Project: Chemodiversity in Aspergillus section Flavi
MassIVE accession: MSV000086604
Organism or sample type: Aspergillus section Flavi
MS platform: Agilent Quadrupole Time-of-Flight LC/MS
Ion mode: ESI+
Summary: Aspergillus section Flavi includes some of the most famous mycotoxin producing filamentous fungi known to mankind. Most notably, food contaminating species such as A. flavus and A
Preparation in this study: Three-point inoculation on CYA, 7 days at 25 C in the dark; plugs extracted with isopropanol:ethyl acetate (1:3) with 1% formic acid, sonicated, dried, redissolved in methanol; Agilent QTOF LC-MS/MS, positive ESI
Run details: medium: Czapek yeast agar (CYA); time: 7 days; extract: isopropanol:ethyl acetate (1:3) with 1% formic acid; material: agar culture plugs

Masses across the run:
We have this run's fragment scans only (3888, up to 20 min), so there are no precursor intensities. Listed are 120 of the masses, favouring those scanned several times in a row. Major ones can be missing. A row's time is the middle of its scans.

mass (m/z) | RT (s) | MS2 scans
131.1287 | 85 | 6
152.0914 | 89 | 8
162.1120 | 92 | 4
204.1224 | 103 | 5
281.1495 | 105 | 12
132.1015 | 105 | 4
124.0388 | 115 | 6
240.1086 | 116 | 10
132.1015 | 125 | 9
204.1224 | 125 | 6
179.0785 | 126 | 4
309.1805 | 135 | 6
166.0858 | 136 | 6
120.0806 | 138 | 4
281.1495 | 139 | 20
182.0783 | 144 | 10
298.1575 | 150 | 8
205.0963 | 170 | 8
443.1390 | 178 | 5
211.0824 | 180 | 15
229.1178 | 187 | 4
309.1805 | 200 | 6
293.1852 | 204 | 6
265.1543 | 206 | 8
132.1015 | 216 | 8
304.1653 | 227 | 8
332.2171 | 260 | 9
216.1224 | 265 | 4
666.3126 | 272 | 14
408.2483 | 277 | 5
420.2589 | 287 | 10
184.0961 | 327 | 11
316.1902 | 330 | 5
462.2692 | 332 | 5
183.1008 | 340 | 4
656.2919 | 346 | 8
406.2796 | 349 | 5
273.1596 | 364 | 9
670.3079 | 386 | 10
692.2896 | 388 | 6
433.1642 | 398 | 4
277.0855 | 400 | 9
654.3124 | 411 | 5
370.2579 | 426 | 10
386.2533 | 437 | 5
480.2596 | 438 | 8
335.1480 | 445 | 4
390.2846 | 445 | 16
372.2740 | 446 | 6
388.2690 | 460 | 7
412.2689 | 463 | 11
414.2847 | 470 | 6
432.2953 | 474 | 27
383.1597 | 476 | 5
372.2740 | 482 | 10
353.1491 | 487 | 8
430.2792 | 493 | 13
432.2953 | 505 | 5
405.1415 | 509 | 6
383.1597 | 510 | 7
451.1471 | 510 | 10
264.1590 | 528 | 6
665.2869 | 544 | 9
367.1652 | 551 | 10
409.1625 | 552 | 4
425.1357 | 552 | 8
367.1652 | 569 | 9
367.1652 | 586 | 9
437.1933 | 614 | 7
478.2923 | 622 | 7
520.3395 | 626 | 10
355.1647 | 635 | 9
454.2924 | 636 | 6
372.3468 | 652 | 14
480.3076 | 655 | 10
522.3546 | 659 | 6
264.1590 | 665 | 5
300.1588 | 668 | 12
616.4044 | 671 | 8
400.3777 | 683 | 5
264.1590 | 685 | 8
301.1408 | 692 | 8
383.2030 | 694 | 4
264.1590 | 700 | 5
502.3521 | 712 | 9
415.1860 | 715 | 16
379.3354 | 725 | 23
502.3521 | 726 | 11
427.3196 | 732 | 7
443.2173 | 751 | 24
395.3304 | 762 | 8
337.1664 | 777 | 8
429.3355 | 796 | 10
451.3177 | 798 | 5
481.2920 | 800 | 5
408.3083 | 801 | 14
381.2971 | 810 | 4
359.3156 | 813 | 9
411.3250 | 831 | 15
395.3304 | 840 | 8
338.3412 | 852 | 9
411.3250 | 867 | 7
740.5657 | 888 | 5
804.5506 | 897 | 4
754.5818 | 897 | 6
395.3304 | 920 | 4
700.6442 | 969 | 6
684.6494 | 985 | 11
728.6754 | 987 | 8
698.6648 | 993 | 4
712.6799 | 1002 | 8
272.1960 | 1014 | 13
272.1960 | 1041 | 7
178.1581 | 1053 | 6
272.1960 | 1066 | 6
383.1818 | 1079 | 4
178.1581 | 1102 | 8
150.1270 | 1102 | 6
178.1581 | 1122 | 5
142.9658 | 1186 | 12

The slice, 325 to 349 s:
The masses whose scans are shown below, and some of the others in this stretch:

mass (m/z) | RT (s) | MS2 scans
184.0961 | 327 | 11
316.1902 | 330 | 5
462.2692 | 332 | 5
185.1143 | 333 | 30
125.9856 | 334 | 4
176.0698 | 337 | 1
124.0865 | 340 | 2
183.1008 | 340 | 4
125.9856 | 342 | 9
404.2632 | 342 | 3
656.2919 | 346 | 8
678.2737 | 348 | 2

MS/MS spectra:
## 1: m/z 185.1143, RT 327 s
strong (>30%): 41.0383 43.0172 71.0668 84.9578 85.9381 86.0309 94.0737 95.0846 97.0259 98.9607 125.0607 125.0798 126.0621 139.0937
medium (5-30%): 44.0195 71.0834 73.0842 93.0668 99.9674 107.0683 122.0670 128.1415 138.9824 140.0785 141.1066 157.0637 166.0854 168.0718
Reads as inorganic or metal-containing ion. A better scan would help confirm this.

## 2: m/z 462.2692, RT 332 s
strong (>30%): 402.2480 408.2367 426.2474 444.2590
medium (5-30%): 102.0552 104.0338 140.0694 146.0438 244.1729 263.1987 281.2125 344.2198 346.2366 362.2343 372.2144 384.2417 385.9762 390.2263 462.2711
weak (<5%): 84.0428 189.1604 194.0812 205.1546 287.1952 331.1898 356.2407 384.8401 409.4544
Tentative composition C22H40NO9+.
Peaks:
- 462.2711 = C22H40NO9+ (precursor)
- 444.2590 = C22H38NO8+ (loss of H2O)
- 426.2474 = C22H36NO7+ (loss of 2 H2O)
- 408.2367 = C22H34NO6+ (loss of 3 H2O)
- 402.2480 = C20H36NO7+ (loss of C2H4O2)
- 390.2263 = C22H32NO5+
- 372.2144 = C22H30NO4+
- 346.2366 = C21H32NO3+
- 344.2198 = C21H30NO3+
- 331.1898 = C20H27O4+
- 281.2125 = C20H27N+•
- 263.1987 = C17H27O2+ (loss of C5H13NO7)
- 146.0438 = C5H8NO4+
- 140.0694 = C7H10NO2+
- 104.0338 = C3H6NO3+
- 102.0552 = C4H8NO2+

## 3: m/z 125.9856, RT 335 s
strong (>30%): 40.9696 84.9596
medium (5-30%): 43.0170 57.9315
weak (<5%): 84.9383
Reads as inorganic or metal-containing ion. A better scan would help confirm this.

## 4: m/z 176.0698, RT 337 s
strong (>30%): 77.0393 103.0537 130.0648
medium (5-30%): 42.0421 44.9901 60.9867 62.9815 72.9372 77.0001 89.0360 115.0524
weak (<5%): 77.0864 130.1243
Ion C10H10NO2+, likely [M+H]+ of C10H9NO2; structure open.
Peaks:
- 130.0648 = C9H8N+ (loss of CH2O2)
- 103.0537 = C8H7+ (loss of C2H3NO2)
- 77.0393 = C6H5+ (loss of C4H5NO2)

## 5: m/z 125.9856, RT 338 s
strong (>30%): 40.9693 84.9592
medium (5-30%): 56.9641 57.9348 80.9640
Reads as inorganic or metal-containing ion.

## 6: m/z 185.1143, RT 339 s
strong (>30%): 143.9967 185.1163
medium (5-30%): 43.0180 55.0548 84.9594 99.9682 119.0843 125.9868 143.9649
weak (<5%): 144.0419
Reads as inorganic or metal-containing ion. A better scan would help confirm this.

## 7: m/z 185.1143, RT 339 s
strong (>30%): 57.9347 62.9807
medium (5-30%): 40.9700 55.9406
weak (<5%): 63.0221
Reads as inorganic or metal-containing ion. A better scan would help confirm this.

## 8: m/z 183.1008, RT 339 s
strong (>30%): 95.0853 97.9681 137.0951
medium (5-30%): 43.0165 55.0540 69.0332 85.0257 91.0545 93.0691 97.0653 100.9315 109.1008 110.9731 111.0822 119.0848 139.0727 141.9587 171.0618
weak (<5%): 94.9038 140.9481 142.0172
Ion C10H15O3+, likely [M+H]+ of C10H14O3; structure open.
Peaks:
- 137.0951 = C9H13O+ (loss of CH2O2)
- 119.0848 = C9H11+ (loss of CH2O2 + H2O)
- 109.1008 = C8H13+ (loss of C2H2O3)
- 97.0653 = C6H9O+ (loss of C4H6O2)
- 95.0853 = C7H11+ (loss of C3H4O3)
- 93.0691 = C7H9+ (loss of C3H6O3)
- 91.0545 = C7H7+ (loss of C3H8O3)
- 69.0332 = C4H5O+ (loss of C6H10O2)
- 55.0540 = C4H7+ (loss of C6H8O3)

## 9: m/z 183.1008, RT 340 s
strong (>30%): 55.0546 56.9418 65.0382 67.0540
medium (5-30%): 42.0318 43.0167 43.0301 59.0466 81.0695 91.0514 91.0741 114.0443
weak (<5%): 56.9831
Tentative composition C10H15O3+.

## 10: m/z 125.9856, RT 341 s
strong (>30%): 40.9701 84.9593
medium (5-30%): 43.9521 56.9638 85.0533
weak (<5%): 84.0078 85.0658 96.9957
Reads as inorganic or metal-containing ion.

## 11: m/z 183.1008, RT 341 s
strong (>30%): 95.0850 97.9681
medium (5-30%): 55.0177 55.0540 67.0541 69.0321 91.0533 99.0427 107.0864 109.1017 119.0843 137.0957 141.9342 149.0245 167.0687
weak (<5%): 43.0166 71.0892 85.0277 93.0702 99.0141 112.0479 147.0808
Ion C10H15O3+, likely [M+H]+ of C10H14O3; structure open.
Peaks:
- 147.0808 = C10H11O+ (loss of 2 H2O)
- 137.0957 = C9H13O+ (loss of CH2O2)
- 119.0843 = C9H11+ (loss of CH2O2 + H2O)
- 109.1017 = C8H13+ (loss of C2H2O3)
- 95.0850 = C7H11+ (loss of C3H4O3)
- 91.0533 = C7H7+ (loss of C3H8O3)
- 67.0541 = C5H7+ (loss of C5H8O3)
- 55.0540 = C4H7+ (loss of C6H8O3)
- 55.0177 = C3H3O+ (loss of C7H12O2)

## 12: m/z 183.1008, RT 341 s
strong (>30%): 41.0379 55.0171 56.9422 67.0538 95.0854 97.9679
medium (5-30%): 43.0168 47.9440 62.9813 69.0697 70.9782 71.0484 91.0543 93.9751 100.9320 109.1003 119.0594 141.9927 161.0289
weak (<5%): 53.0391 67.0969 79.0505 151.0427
Tentative composition C10H15O3+.
Peaks:
- 109.1003 = C8H13+ (loss of C2H2O3)
- 95.0854 = C7H11+ (loss of C3H4O3)
- 91.0543 = C7H7+ (loss of C3H8O3)
- 71.0484 = C4H7O+ (loss of C6H8O2)
- 69.0697 = C5H9+ (loss of C5H6O3)
- 67.0538 = C5H7+ (loss of C5H8O3)
- 55.0171 = C3H3O+ (loss of C7H12O2)
- 43.0168 = C2H3O+ (loss of C8H12O2)
- 41.0379 = C3H5+ (loss of C7H10O3)

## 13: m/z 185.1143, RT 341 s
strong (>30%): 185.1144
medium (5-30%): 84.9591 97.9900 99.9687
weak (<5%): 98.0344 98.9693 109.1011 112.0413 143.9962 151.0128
Reads as inorganic or metal-containing ion. A better scan would help confirm this.

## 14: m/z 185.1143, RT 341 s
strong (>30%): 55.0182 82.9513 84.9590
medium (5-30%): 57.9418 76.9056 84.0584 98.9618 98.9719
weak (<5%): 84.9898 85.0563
Reads as inorganic or metal-containing ion. A better scan would help confirm this.

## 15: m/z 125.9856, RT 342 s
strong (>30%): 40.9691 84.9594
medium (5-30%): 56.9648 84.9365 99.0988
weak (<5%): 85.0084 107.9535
Reads as inorganic or metal-containing ion.

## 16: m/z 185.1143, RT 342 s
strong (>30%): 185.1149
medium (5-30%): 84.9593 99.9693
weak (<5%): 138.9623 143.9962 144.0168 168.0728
Reads as inorganic or metal-containing ion.

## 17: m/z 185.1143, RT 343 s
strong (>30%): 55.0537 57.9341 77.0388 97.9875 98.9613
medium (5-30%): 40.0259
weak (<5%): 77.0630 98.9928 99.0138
Reads as inorganic or metal-containing ion. A better scan would help confirm this.

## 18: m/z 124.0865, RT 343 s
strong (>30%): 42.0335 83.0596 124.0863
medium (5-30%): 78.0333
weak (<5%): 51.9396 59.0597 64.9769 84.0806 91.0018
The ion is C6H10N3+.
Peaks:
- 124.0863 = C6H10N3+ (precursor)
- 83.0596 = C4H7N2+ (loss of C2H3N)
- 78.0333 = C5H4N+ (loss of CH6N2)
- 42.0335 = C2H4N+ (loss of C4H6N2)

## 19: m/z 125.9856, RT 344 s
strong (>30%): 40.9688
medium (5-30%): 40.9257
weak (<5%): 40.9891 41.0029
Reads as inorganic or metal-containing ion.

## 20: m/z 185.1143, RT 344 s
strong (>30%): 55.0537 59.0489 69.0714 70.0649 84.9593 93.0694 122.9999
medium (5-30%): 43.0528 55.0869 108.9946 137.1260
Reads as inorganic or metal-containing ion. A better scan would help confirm this.

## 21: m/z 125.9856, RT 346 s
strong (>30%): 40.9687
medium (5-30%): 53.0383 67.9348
Reads as inorganic or metal-containing ion. A better scan would help confirm this.

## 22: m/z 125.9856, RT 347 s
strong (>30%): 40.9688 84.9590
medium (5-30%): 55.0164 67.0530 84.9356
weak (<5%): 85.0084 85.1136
Reads as inorganic or metal-containing ion.

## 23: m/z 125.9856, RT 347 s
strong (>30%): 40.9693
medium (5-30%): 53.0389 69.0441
Reads as inorganic or metal-containing ion. A better scan would help confirm this.

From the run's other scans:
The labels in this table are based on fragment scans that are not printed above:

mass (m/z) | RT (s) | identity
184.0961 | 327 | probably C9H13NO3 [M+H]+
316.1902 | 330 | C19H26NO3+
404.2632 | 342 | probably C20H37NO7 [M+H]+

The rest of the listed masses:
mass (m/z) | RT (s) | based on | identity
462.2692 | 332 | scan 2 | tentatively C22H40NO9+
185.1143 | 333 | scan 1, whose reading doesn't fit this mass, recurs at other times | not assigned (perhaps background, or a peak's tail)
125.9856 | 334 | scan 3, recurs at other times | probably an inorganic or metal-containing ion (perhaps background, or a peak's tail)
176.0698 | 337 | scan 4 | probably C10H9NO2 [M+H]+
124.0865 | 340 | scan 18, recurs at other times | C6H10N3+ (perhaps background, or a peak's tail)
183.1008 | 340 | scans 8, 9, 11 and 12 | probably C10H14O3 [M+H]+
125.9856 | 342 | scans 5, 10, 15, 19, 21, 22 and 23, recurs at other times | probably an inorganic or metal-containing ion (perhaps background, or a peak's tail)
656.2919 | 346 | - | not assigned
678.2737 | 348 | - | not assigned